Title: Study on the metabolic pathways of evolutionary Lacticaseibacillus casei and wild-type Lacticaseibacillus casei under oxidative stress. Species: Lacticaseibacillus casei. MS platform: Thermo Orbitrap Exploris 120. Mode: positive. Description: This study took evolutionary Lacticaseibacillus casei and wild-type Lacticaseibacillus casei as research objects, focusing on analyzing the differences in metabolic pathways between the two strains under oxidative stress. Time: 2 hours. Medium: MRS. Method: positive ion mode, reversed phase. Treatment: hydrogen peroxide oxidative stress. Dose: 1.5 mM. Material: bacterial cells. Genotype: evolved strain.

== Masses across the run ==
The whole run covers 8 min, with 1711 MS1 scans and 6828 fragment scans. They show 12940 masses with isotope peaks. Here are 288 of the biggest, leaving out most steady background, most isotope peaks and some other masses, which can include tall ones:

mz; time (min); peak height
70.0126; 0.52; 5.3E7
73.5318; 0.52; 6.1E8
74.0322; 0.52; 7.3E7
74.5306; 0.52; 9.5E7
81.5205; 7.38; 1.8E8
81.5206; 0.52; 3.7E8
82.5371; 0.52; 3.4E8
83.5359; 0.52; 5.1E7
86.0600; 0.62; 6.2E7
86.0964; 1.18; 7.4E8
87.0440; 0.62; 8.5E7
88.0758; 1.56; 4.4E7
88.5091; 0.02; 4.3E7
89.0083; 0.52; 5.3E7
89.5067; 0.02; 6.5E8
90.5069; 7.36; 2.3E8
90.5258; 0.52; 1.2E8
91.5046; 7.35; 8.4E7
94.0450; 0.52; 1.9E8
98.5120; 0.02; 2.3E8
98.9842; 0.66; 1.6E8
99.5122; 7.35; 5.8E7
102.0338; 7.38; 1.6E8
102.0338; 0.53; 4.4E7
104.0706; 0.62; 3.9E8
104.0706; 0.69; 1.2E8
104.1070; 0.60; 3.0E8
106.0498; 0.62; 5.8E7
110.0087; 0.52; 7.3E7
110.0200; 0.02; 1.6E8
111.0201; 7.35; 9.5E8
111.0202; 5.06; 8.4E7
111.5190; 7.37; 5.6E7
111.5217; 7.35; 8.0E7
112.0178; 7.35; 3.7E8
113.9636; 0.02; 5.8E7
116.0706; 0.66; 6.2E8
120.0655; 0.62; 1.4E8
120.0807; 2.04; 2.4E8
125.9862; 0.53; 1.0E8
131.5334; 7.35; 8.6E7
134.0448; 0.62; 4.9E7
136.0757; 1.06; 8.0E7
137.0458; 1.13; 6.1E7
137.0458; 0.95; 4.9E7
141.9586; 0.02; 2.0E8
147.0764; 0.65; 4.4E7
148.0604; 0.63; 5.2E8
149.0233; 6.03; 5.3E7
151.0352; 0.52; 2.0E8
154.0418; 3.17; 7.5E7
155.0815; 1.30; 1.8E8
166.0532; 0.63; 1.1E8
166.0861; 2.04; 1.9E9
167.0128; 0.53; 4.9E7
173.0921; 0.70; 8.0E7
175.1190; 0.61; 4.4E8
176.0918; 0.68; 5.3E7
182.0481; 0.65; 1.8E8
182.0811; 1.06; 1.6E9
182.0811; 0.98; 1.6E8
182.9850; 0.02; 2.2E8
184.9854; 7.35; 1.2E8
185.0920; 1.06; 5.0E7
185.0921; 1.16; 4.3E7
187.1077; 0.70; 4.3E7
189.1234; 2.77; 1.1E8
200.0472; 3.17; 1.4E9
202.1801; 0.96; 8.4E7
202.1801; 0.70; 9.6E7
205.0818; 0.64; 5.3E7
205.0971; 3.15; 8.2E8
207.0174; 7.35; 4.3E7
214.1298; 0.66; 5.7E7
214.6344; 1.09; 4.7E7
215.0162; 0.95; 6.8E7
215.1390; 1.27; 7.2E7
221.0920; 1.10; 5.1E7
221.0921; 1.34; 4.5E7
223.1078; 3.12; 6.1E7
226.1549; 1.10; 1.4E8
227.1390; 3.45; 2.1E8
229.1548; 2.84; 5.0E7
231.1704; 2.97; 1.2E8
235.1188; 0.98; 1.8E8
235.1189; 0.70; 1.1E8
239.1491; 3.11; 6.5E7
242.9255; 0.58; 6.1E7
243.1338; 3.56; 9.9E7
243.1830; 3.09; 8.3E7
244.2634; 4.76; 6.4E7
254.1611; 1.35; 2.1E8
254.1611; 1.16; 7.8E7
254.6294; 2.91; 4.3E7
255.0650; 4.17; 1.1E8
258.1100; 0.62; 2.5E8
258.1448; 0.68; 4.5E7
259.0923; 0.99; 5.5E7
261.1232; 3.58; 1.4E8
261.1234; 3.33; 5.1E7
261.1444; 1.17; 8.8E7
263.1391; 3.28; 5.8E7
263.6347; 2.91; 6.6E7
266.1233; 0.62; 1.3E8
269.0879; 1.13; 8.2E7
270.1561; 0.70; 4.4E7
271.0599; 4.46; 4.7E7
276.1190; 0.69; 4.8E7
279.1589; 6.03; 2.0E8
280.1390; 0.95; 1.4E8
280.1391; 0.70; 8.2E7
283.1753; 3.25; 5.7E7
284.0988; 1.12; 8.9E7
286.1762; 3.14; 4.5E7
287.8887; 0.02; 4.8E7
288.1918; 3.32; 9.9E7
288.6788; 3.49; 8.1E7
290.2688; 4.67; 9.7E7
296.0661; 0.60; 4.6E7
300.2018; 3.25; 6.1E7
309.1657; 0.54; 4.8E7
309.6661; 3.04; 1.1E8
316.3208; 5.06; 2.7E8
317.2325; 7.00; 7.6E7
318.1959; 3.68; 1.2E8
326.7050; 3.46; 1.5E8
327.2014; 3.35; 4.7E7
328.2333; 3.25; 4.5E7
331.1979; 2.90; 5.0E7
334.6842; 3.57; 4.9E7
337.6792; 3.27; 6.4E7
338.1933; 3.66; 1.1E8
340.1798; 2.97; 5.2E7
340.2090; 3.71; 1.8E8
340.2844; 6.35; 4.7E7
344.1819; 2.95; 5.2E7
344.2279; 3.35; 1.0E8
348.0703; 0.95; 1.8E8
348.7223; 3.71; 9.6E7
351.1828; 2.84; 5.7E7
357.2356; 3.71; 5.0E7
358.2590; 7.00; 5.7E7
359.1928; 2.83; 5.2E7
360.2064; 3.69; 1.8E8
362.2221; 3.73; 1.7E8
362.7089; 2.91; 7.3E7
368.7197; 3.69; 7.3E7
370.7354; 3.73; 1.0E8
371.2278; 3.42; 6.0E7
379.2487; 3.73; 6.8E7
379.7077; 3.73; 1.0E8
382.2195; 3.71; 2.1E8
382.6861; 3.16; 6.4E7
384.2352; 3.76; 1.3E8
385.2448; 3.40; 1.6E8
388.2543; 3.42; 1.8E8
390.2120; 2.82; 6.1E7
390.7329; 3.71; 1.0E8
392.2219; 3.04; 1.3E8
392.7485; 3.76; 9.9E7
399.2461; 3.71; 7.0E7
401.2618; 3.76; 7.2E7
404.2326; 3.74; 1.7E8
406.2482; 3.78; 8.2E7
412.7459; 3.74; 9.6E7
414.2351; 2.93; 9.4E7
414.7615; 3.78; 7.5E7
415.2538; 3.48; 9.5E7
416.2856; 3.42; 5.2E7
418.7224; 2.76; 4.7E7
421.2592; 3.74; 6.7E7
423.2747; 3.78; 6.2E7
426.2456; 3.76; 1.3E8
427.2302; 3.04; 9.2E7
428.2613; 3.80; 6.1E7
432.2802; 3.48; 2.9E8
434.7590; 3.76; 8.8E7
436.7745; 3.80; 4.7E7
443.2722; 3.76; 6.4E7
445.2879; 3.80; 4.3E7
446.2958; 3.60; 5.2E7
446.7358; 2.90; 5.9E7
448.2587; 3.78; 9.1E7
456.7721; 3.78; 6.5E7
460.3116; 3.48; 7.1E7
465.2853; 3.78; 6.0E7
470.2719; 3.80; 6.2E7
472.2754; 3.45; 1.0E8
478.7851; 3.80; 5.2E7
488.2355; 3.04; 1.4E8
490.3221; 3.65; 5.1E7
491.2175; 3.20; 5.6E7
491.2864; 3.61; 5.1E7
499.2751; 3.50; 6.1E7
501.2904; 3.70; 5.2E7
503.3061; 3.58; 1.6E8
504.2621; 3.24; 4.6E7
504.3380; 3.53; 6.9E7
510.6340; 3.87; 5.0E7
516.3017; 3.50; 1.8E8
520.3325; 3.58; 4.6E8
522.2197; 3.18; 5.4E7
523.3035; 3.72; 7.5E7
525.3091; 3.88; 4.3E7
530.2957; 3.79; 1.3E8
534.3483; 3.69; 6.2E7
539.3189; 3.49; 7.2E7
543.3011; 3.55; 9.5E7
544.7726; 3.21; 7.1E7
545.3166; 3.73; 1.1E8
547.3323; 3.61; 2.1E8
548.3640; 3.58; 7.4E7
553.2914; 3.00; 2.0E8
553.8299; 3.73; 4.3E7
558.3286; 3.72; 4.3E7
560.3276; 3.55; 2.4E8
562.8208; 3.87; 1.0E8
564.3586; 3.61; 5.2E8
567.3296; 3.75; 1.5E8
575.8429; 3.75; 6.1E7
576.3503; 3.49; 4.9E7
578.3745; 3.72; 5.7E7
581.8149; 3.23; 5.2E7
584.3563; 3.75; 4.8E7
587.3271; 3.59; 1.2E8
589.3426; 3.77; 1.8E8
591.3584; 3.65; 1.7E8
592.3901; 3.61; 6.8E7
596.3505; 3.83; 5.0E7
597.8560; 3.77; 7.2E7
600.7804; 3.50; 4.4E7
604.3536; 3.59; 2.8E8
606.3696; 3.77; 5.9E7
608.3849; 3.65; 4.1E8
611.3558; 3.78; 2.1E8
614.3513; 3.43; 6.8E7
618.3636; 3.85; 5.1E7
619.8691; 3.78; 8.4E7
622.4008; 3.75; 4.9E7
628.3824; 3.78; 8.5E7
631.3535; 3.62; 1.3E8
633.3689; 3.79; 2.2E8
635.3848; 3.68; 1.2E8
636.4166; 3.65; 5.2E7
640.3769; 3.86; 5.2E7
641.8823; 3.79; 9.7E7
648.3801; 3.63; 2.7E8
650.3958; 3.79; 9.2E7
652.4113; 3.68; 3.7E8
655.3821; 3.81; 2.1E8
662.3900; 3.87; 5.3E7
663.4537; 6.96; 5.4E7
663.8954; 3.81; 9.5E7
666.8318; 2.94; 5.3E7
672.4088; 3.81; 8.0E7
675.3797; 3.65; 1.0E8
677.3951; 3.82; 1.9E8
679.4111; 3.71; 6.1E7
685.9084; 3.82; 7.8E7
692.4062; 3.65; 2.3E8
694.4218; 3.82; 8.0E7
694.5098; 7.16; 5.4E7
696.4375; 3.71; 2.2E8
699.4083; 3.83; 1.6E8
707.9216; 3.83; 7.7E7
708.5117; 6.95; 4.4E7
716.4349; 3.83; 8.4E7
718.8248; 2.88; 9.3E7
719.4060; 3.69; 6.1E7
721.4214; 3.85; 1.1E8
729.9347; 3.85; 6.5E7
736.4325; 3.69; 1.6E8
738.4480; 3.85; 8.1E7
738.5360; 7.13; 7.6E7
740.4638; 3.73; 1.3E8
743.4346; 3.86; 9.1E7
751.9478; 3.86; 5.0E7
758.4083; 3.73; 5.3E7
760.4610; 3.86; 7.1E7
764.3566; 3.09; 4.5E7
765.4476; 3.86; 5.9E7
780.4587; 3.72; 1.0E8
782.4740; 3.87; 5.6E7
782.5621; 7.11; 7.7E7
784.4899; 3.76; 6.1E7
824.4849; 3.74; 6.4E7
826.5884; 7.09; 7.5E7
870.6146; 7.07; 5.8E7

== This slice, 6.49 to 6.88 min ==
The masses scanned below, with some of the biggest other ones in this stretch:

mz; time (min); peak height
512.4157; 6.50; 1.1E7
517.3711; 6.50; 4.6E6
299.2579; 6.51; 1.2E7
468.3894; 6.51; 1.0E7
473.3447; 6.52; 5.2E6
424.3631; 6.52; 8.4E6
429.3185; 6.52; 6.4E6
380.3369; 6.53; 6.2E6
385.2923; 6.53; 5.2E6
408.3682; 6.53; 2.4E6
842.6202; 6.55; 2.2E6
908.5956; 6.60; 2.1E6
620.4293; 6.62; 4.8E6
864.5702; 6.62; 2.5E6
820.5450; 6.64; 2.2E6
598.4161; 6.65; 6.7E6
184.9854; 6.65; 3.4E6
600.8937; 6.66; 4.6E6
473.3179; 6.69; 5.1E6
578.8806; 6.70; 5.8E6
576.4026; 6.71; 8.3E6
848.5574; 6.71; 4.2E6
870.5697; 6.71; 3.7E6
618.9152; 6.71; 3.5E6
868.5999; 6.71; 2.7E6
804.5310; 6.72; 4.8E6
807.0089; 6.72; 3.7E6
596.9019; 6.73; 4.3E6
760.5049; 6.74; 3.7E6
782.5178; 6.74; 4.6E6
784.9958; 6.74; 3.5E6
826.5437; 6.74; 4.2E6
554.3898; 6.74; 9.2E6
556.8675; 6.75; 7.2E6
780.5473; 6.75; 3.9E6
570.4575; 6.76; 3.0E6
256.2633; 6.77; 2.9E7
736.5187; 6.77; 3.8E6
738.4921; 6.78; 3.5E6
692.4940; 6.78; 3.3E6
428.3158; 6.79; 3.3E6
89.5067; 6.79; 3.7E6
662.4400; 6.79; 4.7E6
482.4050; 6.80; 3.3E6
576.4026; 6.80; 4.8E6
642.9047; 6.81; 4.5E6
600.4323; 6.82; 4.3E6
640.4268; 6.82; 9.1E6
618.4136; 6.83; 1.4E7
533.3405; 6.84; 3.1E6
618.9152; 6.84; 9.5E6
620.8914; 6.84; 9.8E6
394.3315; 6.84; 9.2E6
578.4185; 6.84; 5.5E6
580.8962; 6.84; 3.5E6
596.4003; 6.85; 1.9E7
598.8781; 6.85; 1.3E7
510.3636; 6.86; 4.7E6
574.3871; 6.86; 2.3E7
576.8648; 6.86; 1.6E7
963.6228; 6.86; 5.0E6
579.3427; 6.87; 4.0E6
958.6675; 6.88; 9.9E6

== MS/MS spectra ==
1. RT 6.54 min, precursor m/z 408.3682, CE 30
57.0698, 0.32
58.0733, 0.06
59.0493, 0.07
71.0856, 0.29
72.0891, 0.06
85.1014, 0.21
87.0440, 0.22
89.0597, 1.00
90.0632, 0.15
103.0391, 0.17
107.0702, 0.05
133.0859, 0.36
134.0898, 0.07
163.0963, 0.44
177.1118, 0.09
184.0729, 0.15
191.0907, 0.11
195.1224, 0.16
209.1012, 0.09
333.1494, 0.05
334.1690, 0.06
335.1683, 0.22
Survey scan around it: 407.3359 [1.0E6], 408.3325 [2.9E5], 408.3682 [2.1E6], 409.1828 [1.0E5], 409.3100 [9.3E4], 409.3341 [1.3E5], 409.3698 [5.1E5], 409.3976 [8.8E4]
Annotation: [M+NH4]+ of C22H46O5; a weak lead is 2-[2-[2-(2-tetradecoxyethoxy)ethoxy]ethoxy]ethanol, CCCCCCCCCCCCCCOCCOCCOCCOCCO or something close to it. Class: Organooxygen compounds.
Peaks:
- 57.0698 C4H9+
- 59.0493 C3H7O+
- 71.0856 C5H11+
- 85.1014 C6H13+
- 87.0440 C4H7O2+
- 103.0391 C4H7O3+
- 107.0702 C4H11O3+
- 163.0963 C7H15O4+
- 195.1224 C8H19O5+

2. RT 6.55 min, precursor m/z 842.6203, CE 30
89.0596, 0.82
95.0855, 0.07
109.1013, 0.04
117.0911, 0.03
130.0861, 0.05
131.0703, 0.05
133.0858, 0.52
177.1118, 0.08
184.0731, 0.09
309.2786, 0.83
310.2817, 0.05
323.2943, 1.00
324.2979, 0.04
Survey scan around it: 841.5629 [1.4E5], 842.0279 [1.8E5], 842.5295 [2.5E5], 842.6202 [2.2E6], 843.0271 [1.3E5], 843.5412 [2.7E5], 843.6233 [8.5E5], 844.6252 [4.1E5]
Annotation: Small ions: 133.0858 C6H13O3+, 95.0855 C7H11+, 89.0596 C4H9O2+. Possible markers: 133.0858 (polyethylene glycol unit), 89.0596 (polyethylene glycol unit). No confident formula. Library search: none.

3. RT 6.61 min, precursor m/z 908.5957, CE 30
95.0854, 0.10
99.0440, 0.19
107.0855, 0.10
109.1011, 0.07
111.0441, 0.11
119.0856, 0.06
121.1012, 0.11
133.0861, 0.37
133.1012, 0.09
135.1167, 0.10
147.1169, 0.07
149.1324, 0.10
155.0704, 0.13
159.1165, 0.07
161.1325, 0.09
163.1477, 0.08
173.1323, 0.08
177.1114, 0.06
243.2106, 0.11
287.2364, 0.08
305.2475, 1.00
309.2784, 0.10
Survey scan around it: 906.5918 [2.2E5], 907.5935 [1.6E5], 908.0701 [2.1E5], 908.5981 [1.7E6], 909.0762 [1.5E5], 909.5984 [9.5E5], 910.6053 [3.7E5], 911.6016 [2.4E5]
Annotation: Small ions: 173.1323 C13H17+, 163.1477 C12H19+, 161.1325 C12H17+, 159.1165 C12H15+, 155.0704 C8H11O3+, 149.1324 C11H17+, 147.1169 C11H15+, 135.1167 C10H15+, 133.1012 C10H13+, 133.0861 C6H13O3+, 121.1012 C9H13+, 119.0856 C9H11+, 111.0441 C6H7O2+, 109.1011 C8H13+, 107.0855 C8H11+, 99.0440 C5H7O2+, 95.0854 C7H11+. Possible markers: 133.0861 (polyethylene glycol unit). No confident formula. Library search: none.

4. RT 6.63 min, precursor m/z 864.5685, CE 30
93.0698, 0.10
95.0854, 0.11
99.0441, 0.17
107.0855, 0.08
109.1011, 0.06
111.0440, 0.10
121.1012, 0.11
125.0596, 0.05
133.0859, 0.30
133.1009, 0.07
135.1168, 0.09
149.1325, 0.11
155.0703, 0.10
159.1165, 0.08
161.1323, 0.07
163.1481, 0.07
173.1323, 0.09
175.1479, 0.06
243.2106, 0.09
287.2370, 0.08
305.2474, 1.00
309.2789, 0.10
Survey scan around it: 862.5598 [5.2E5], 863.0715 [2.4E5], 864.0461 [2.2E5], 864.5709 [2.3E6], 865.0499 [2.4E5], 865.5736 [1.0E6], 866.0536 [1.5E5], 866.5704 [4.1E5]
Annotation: Small ions: 173.1323 C13H17+, 163.1481 C12H19+, 161.1323 C12H17+, 159.1165 C12H15+, 155.0703 C8H11O3+, 149.1325 C11H17+, 135.1168 C10H15+, 133.1009 C10H13+, 133.0859 C6H13O3+, 121.1012 C9H13+, 111.0440 C6H7O2+, 109.1011 C8H13+, 107.0855 C8H11+, 99.0441 C5H7O2+, 95.0854 C7H11+, 93.0698 C7H9+. Possible markers: 133.0859 (polyethylene glycol unit). No confident formula. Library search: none.

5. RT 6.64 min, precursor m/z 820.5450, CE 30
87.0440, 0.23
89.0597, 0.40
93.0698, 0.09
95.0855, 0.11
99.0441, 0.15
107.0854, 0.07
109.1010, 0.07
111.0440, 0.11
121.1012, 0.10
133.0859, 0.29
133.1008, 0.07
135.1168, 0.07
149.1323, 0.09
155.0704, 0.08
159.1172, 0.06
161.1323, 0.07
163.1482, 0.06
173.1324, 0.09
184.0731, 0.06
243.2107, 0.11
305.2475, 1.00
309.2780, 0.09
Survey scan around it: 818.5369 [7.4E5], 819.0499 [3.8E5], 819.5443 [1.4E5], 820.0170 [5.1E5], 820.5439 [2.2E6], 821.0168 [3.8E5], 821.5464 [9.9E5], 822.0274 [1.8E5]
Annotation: Small ions: 173.1324 C13H17+, 163.1482 C12H19+, 161.1323 C12H17+, 159.1172 C12H15+, 155.0704 C8H11O3+, 149.1323 C11H17+, 135.1168 C10H15+, 133.1008 C10H13+, 133.0859 C6H13O3+, 121.1012 C9H13+, 111.0440 C6H7O2+, 109.1010 C8H13+, 107.0854 C8H11+, 99.0441 C5H7O2+, 95.0855 C7H11+, 93.0698 C7H9+, 89.0597 C4H9O2+, 87.0440 C4H7O2+. Possible markers: 133.0859 (polyethylene glycol unit), 89.0597 (polyethylene glycol unit). No confident formula. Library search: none.

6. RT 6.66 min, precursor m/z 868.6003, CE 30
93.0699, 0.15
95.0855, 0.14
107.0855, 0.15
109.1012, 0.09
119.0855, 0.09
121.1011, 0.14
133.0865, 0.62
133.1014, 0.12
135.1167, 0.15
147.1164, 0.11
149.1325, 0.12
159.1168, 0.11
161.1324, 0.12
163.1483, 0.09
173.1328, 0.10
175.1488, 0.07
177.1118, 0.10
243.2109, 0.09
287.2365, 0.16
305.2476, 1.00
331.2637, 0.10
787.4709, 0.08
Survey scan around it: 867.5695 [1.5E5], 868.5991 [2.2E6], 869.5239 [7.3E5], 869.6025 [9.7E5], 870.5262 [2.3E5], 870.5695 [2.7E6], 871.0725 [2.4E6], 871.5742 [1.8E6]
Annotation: Small ions: 173.1328 C13H17+, 163.1483 C12H19+, 161.1324 C12H17+, 159.1168 C12H15+, 149.1325 C11H17+, 147.1164 C11H15+, 135.1167 C10H15+, 133.1014 C10H13+, 121.1011 C9H13+, 119.0855 C9H11+, 109.1012 C8H13+, 107.0855 C8H11+, 95.0855 C7H11+, 93.0699 C7H9+. No confident formula. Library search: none.

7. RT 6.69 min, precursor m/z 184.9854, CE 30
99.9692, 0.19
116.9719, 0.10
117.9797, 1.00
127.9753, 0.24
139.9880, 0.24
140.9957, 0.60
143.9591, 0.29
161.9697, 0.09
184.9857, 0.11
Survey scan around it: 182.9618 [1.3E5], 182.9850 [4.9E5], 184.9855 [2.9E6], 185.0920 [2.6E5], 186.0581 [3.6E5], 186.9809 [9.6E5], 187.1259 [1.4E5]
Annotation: Reads as inorganic or metal-containing ion.

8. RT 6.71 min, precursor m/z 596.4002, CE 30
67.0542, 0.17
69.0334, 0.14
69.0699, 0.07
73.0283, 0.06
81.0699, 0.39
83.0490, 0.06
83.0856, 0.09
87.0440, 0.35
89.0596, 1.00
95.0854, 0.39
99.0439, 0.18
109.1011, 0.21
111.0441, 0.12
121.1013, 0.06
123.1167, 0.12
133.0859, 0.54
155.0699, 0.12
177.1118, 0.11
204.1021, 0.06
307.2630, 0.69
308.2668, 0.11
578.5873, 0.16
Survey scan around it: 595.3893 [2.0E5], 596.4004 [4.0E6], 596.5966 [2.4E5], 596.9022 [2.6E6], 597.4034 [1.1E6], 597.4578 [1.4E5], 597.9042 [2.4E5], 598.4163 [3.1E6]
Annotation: Candidate ion formulas, none certain: C29H58NO11+ 0.89. If C29H58NO11+: fragment formulas: 307.2630 C20H35O2+, 204.1021 C12H14NO2+, 177.1118 C8H17O4+, 155.0699 C8H11O3+, 133.0859 C6H13O3+, 123.1167 C9H15+, 121.1013 C9H13+, 111.0441 C6H7O2+, 109.1011 C8H13+, 99.0439 C5H7O2+, 95.0854 C7H11+, 89.0596 C4H9O2+, 87.0440 C4H7O2+, 83.0856 C6H11+, 83.0490 C5H7O+, 81.0699 C6H9+, 73.0283 C3H5O2+, 69.0699 C5H9+, 69.0334 C4H5O+, 67.0542 C5H7+. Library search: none.

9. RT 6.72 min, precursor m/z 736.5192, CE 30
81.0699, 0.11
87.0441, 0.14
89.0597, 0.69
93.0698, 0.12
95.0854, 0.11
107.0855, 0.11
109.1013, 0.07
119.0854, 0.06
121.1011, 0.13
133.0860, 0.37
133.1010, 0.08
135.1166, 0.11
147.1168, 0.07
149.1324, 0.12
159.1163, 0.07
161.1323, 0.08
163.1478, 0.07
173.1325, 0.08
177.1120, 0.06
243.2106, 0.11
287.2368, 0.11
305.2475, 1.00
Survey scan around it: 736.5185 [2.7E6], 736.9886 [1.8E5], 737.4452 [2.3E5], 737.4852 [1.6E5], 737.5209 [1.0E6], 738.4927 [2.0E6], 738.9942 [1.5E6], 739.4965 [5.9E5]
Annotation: Small ions: 173.1325 C13H17+, 163.1478 C12H19+, 161.1323 C12H17+, 159.1163 C12H15+, 149.1324 C11H17+, 147.1168 C11H15+, 135.1166 C10H15+, 133.1010 C10H13+, 133.0860 C6H13O3+, 121.1011 C9H13+, 119.0854 C9H11+, 109.1013 C8H13+, 107.0855 C8H11+, 95.0854 C7H11+, 93.0698 C7H9+, 89.0597 C4H9O2+, 87.0441 C4H7O2+, 81.0699 C6H9+. Possible markers: 133.0860 (polyethylene glycol unit), 89.0597 (polyethylene glycol unit). Candidate ion formulas, none certain: C38H74NO12+ 0.22. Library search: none.

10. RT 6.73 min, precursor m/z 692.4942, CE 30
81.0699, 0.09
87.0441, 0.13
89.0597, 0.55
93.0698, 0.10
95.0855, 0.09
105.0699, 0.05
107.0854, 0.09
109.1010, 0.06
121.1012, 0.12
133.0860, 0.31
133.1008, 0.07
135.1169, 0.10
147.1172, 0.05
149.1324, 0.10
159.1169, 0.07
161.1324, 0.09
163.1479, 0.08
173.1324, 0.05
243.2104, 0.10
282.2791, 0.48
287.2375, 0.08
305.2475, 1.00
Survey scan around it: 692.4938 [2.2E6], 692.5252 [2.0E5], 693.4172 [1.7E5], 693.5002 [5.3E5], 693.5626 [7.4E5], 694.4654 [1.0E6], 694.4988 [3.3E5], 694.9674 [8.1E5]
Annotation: The ion is best explained as C36H70NO11+.
Peaks:
- 81.0699 C6H9+
- 87.0441 C4H7O2+
- 89.0597 C4H9O2+
- 93.0698 C7H9+
- 95.0855 C7H11+
- 105.0699 C8H9+
- 107.0854 C8H11+
- 109.1010 C8H13+
- 121.1012 C9H13+
- 133.0860 C6H13O3+
- 133.1008 C10H13+
- 135.1169 C10H15+
- 147.1172 C11H15+
- 149.1324 C11H17+
- 159.1169 C12H15+
- 161.1324 C12H17+
- 163.1479 C12H19+
- 173.1324 C13H17+
- 243.2104 C18H27+
- 282.2791 C18H36NO+
- 287.2375 C20H31O+
- 305.2475 C20H33O2+

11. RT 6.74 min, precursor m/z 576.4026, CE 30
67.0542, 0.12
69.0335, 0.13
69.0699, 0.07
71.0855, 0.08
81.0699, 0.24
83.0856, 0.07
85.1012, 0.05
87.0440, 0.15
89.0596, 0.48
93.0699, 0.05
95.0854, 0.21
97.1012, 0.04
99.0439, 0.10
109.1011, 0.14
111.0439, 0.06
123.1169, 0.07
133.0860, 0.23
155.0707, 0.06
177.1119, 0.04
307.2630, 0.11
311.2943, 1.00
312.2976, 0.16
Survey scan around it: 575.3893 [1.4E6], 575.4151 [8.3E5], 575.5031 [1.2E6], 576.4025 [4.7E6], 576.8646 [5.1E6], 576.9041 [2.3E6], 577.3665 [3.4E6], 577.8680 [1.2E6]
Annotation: Candidate ion formulas, none certain: C30H59NO7P+ 0.86. If right, neutral C30H58NO7P, [M+H]+. If C30H59NO7P+: fragments: 311.2943 C20H39O2+, 307.2630 C20H35O2+, 155.0707 C8H11O3+, 123.1169 C9H15+, 111.0439 C6H7O2+, 109.1011 C8H13+, 99.0439 C5H7O2+, 97.1012 C7H13+, 95.0854 C7H11+, 93.0699 C7H9+, 87.0440 C4H7O2+, 85.1012 C6H13+, 83.0856 C6H11+, 81.0699 C6H9+, 71.0855 C5H11+, 69.0699 C5H9+, 69.0335 C4H5O+, 67.0542 C5H7+. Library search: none. The spectrum may be mixed.

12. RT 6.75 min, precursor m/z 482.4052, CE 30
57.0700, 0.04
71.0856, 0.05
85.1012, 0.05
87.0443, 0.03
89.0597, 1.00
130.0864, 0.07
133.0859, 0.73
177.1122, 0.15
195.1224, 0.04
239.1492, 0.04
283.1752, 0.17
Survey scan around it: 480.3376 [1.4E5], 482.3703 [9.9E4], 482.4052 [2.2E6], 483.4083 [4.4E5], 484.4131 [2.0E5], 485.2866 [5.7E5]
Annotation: Ion C25H56NO7+, likely [M+NH4]+ of C25H52O7; structure open.
Peaks:
- 71.0856 C5H11+
- 85.1012 C6H13+
- 195.1224 C8H19O5+
- 283.1752 C12H27O7+ (C13H29N lost)
Structure candidates for C25H52O7 [M+NH4]+, most likely first:
- 27% CCCCCCCCCCCCCOCCOCCOCCOCCOCCOCCO
- 8% CCCCCCCCCCCC(C)OCCOCCOCCOCCOCCOCCO (in silico)
- 65% not listed

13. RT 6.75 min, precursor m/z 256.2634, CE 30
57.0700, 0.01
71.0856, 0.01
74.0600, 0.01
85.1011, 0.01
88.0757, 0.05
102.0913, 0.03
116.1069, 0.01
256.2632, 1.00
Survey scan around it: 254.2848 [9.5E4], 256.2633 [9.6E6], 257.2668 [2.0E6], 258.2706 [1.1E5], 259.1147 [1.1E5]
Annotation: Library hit: Palmitamide; C16H33NO; [M+H]+; CCCCCCCCCCCCCCCC(N)=O. Shorthand FA 16:0 amide. Branching and double-bond position are not determined by this spectrum.
Peaks:
- 57.0700 C4H9+ (C12H25NO lost)
- 71.0856 C5H11+ (C11H23NO lost)
- 74.0600 C3H8NO+ (C13H26 lost)
- 85.1011 C6H13+ (C10H21NO lost)
- 88.0757 C4H10NO+ (C12H24 lost)
- 102.0913 C5H12NO+ (C11H22 lost)
- 116.1069 C6H14NO+ (C10H20 lost)
- 256.2632 precursor

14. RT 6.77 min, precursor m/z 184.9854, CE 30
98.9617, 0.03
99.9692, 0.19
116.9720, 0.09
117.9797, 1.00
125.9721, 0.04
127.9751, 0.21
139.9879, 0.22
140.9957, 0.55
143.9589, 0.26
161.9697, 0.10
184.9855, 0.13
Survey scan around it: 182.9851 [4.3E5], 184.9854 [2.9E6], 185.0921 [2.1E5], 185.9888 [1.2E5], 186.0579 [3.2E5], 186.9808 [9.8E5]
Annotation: Reads as inorganic or metal-containing ion.

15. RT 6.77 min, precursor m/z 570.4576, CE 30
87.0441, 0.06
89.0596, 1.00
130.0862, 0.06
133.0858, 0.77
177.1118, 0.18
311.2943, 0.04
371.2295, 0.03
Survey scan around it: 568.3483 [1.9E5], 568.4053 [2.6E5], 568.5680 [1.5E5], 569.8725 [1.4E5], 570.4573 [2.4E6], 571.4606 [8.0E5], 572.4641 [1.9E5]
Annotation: Ion C29H64NO9+, likely [M+NH4]+ of C29H60O9; structure open. Class: Organooxygen compounds.
Peaks:
- 87.0441 C4H7O2+
- 89.0596 C4H9O2+
- 133.0858 C6H13O3+
- 177.1118 C8H17O4+
Structure candidates for C29H60O9 [M+NH4]+, most likely first:
- 26% CCCCCCCCCCCC(C)OCCOCCOCCOCCOCCOCCOCCOCCO
- 14% CCCCCCCCCCCCCOCCOCCOCCOCCOCCOCCOCCOCCO
- 4% CCCCCCCCCCC(CC)OCCOCCOCCOCCOCCOCCOCCOCCO (in silico)
- 3% CCCCCCC(CCCCCC)OCCOCCOCCOCCOCCOCCOCCOCCO (in silico)
- 53% not listed

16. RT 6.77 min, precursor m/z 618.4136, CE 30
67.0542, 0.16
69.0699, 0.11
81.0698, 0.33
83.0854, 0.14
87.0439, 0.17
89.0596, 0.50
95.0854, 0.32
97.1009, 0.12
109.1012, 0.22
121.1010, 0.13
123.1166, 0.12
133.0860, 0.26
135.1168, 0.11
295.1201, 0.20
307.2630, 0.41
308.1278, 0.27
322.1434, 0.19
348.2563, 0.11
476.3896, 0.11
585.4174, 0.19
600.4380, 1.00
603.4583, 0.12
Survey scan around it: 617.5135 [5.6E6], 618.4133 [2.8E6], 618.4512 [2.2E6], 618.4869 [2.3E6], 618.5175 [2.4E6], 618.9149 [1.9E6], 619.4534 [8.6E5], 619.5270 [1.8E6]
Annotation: Small ions: 135.1168 C10H15+, 133.0860 C6H13O3+, 123.1166 C9H15+, 121.1010 C9H13+, 109.1012 C8H13+, 97.1009 C7H13+, 95.0854 C7H11+, 89.0596 C4H9O2+, 87.0439 C4H7O2+, 83.0854 C6H11+, 81.0698 C6H9+, 69.0699 C5H9+, 67.0542 C5H7+. Possible markers: 133.0860 (polyethylene glycol unit), 89.0596 (polyethylene glycol unit). No confident formula. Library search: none. The spectrum may be mixed.

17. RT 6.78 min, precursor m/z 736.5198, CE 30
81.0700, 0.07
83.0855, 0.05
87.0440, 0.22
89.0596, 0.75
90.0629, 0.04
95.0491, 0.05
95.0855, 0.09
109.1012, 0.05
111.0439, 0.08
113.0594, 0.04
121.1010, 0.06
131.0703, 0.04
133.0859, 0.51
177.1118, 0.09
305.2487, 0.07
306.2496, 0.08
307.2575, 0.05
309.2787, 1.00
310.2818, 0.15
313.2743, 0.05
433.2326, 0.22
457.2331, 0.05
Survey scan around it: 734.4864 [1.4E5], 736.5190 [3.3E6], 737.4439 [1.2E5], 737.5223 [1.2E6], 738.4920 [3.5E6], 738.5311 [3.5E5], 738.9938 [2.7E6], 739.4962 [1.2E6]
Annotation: Small ions: 133.0859 C6H13O3+, 121.1010 C9H13+, 111.0439 C6H7O2+, 109.1012 C8H13+, 95.0855 C7H11+, 89.0596 C4H9O2+, 87.0440 C4H7O2+, 83.0855 C6H11+, 81.0700 C6H9+. Possible markers: 133.0859 (polyethylene glycol unit), 89.0596 (polyethylene glycol unit). No confident formula. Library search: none.

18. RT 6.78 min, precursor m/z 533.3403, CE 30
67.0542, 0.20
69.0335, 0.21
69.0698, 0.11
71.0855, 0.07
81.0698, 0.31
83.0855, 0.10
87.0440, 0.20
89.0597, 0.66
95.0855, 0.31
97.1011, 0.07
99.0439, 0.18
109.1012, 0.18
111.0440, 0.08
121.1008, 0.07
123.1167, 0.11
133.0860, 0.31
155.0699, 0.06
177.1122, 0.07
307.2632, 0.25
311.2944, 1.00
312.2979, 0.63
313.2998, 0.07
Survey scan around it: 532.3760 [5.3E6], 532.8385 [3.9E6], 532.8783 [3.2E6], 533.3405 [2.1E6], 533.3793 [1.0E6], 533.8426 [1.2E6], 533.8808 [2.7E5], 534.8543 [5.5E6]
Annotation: Small ions: 155.0699 C8H11O3+, 133.0860 C6H13O3+, 123.1167 C9H15+, 121.1008 C9H13+, 111.0440 C6H7O2+, 109.1012 C8H13+, 99.0439 C5H7O2+, 97.1011 C7H13+, 95.0855 C7H11+, 89.0597 C4H9O2+, 87.0440 C4H7O2+, 83.0855 C6H11+, 81.0698 C6H9+, 71.0855 C5H11+, 69.0698 C5H9+, 69.0335 C4H5O+, 67.0542 C5H7+. Possible markers: 133.0860 (polyethylene glycol unit), 89.0597 (polyethylene glycol unit). No confident formula. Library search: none. The spectrum may be mixed.

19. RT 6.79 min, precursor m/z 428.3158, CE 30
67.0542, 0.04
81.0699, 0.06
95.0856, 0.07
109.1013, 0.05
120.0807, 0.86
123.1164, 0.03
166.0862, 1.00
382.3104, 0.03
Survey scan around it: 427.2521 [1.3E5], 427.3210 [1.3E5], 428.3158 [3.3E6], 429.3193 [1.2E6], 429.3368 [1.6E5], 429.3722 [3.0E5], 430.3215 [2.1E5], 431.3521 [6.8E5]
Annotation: [M+H]+ of FA 18:2 amide of phenylalanine, C27H41NO3; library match, given at the level the spectrum supports.
Peaks:
- 67.0542 C5H7+
- 81.0699 C6H9+
- 95.0856 C7H11+
- 109.1013 C8H13+
- 120.0807 C8H10N+
- 123.1164 C9H15+
- 166.0862 C9H12NO2+
- 382.3104 C26H40NO+ (CH2O2 lost)

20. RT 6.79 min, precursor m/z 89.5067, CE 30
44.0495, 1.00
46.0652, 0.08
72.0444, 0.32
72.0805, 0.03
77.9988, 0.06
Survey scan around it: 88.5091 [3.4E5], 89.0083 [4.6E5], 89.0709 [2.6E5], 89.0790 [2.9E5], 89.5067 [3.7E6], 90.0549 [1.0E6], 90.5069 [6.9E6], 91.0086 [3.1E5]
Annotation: No confident formula. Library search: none.

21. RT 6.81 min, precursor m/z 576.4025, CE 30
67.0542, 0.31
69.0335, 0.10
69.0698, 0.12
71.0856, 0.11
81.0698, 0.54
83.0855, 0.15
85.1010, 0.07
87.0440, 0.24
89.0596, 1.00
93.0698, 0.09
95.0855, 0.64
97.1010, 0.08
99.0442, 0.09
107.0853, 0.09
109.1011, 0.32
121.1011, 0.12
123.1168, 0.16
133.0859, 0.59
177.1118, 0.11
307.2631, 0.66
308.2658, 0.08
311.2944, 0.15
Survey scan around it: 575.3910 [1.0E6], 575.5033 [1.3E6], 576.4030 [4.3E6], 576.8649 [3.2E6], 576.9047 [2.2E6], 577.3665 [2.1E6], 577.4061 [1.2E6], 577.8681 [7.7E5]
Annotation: Candidate ion formulas, none certain: C30H59NO7P+ 0.83. If right, neutral C30H58NO7P, [M+H]+. If C30H59NO7P+: assigned product ions: 311.2944 C20H39O2+, 307.2631 C20H35O2+, 123.1168 C9H15+, 121.1011 C9H13+, 109.1011 C8H13+, 107.0853 C8H11+, 99.0442 C5H7O2+, 97.1010 C7H13+, 95.0855 C7H11+, 93.0698 C7H9+, 87.0440 C4H7O2+, 85.1010 C6H13+, 83.0855 C6H11+, 81.0698 C6H9+, 71.0856 C5H11+, 69.0698 C5H9+, 69.0335 C4H5O+, 67.0542 C5H7+. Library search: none. The spectrum may be mixed.

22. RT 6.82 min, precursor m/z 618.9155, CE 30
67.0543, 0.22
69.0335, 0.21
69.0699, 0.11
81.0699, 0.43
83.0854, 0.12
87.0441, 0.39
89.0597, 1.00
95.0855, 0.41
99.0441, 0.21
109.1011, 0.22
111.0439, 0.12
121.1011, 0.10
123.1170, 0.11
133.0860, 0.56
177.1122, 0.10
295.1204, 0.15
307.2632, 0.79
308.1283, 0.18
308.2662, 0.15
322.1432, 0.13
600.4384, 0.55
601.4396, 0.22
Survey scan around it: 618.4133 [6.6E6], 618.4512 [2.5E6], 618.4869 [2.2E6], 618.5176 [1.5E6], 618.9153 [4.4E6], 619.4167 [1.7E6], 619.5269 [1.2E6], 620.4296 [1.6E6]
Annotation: Small ions: 133.0860 C6H13O3+, 123.1170 C9H15+, 121.1011 C9H13+, 111.0439 C6H7O2+, 109.1011 C8H13+, 99.0441 C5H7O2+, 95.0855 C7H11+, 89.0597 C4H9O2+, 87.0441 C4H7O2+, 83.0854 C6H11+, 81.0699 C6H9+, 69.0699 C5H9+, 69.0335 C4H5O+, 67.0543 C5H7+. Possible markers: 133.0860 (polyethylene glycol unit), 89.0597 (polyethylene glycol unit). No confident formula. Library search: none. The spectrum may be mixed.

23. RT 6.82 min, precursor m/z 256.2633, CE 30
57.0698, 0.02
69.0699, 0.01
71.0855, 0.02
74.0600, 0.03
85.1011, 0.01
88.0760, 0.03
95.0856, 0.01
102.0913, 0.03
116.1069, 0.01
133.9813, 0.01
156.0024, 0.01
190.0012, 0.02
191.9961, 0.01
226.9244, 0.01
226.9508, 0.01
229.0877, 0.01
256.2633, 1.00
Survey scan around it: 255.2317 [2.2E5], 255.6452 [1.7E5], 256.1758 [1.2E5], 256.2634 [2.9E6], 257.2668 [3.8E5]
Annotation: Likely Palmitamide, CCCCCCCCCCCCCCCC(N)=O or a close isomer (C16H33NO, [M+H]+). Class: Fatty Acyls.
Peaks:
- 57.0698 C4H9+ (C12H25NO lost)
- 69.0699 C5H9+ (C11H25NO lost)
- 71.0855 C5H11+ (C11H23NO lost)
- 74.0600 C3H8NO+ (C13H26 lost)
- 85.1011 C6H13+ (C10H21NO lost)
- 88.0760 C4H10NO+ (C12H24 lost)
- 95.0856 C7H11+
- 102.0913 C5H12NO+ (C11H22 lost)
- 116.1069 C6H14NO+ (C10H20 lost)
- 256.2633 precursor

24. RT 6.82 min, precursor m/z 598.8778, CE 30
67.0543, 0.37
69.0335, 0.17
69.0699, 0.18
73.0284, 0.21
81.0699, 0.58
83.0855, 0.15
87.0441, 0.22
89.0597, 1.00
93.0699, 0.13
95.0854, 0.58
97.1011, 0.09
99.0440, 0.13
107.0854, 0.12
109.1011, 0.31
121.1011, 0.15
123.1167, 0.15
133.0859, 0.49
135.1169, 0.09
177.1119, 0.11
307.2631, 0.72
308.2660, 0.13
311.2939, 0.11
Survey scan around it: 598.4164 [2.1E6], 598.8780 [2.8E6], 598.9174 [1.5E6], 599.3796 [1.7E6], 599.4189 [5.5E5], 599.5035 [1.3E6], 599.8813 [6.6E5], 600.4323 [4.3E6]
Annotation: Small ions: 135.1169 C10H15+, 133.0859 C6H13O3+, 123.1167 C9H15+, 121.1011 C9H13+, 109.1011 C8H13+, 107.0854 C8H11+, 99.0440 C5H7O2+, 97.1011 C7H13+, 95.0854 C7H11+, 93.0699 C7H9+, 89.0597 C4H9O2+, 87.0441 C4H7O2+, 83.0855 C6H11+, 81.0699 C6H9+, 73.0284 C3H5O2+, 69.0699 C5H9+, 69.0335 C4H5O+, 67.0543 C5H7+. Possible markers: 133.0859 (polyethylene glycol unit), 89.0597 (polyethylene glycol unit). No confident formula. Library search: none. The spectrum may be mixed.

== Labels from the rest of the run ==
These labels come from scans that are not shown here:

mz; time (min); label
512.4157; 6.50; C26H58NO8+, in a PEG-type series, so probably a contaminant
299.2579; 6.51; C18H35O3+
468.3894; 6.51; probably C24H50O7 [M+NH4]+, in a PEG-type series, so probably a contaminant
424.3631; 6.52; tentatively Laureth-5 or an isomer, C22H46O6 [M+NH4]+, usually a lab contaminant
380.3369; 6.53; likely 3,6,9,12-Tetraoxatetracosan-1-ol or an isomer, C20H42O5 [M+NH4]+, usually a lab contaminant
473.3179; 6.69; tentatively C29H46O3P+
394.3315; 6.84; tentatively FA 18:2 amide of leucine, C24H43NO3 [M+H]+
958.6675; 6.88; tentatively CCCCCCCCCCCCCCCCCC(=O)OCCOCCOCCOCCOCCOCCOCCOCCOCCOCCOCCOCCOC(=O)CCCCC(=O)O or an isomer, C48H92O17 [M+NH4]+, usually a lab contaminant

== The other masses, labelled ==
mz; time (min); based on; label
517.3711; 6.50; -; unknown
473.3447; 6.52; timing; probably [M+Na]+ of the molecule that gives 468.3894 (C24H50O7), in a PEG-type series, so probably a contaminant
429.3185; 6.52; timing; probably [M+Na]+ of the molecule that gives 424.3631 (tentatively Laureth-5 or an isomer), usually a lab contaminant
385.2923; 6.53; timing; probably [M+Na]+ of the molecule that gives 380.3369 (likely 3,6,9,12-Tetraoxatetracosan-1-ol or an isomer), usually a lab contaminant
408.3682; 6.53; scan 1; tentatively 2-[2-[2-(2-tetradecoxyethoxy)ethoxy]ethoxy]ethanol or an isomer, C22H46O5 [M+NH4]+, usually a lab contaminant
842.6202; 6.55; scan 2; unknown
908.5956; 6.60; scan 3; unknown
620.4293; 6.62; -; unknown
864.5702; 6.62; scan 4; unknown
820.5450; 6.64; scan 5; unknown
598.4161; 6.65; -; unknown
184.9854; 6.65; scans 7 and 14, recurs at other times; probably an inorganic or metal-containing ion (perhaps background, or a peak's tail)
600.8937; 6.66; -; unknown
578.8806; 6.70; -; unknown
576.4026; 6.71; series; likely an ethoxylated polymer, in a series with steps of C2H4O
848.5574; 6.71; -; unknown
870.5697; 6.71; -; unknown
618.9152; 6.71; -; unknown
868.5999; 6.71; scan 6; unknown
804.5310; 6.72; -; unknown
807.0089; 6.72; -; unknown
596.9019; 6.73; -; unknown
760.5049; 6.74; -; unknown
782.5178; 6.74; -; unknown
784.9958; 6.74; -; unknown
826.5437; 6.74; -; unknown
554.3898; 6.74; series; likely an ethoxylated polymer, in a series with steps of C2H4O
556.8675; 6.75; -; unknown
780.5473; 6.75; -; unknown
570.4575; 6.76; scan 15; probably C29H60O9 [M+NH4]+
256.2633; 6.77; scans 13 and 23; putatively Palmitamide or an isomer, C16H33NO [M+H]+, usually a lab contaminant
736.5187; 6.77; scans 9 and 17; unknown
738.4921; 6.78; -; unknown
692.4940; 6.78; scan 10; C36H70NO11+
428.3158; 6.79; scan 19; putatively FA 18:2 amide of phenylalanine, C27H41NO3 [M+H]+
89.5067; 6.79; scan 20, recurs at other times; unknown (perhaps background, or a peak's tail)
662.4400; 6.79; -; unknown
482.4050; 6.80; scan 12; probably C25H52O7 [M+NH4]+
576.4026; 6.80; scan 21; unknown
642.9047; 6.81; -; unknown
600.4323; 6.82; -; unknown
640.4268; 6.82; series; likely an ethoxylated polymer, in a series with steps of C2H4O
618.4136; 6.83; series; likely an ethoxylated polymer, in a series with steps of C2H4O
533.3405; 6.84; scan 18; unknown
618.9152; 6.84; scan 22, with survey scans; probably an isotope peak of 618.4136
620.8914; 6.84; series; likely an ethoxylated polymer, in a series with steps of C2H4O
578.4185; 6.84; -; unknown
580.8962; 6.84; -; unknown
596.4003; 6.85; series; likely an ethoxylated polymer, in a series with steps of C2H4O
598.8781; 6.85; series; likely an ethoxylated polymer, in a series with steps of C2H4O
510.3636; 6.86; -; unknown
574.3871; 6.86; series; likely an ethoxylated polymer, in a series with steps of C2H4O
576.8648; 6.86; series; likely an ethoxylated polymer, in a series with steps of C2H4O
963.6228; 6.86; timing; probably [M+Na]+ of the molecule that gives 958.6675 (C48H92O17), usually a lab contaminant
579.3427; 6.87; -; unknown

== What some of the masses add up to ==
- At 6.51 min, 2 masses probably come from one molecule, C24H50O7, in a PEG-type series, so probably a contaminant: 468.3894 [M+NH4]+ and 473.3447 [M+Na]+.
- At 6.52 min, 2 masses probably come from one molecule, tentatively Laureth-5 or an isomer (C22H46O6), usually a lab contaminant: 424.3631 [M+NH4]+ and 429.3185 [M+Na]+.
- At 6.53 min, 2 masses probably come from one molecule, likely 3,6,9,12-Tetraoxatetracosan-1-ol or an isomer (C20H42O5), usually a lab contaminant: 380.3369 [M+NH4]+ and 385.2923 [M+Na]+.
- At 6.88 min, 2 masses probably come from one molecule, tentatively CCCCCCCCCCCCCCCCCC(=O)OCCOCCOCCOCCOCCOCCOCCOCCOCCOCCOCCOCCOC(=O)CCCCC(=O)O or an isomer (C48H92O17), usually a lab contaminant: 958.6675 [M+NH4]+ and 963.6228 [M+Na]+.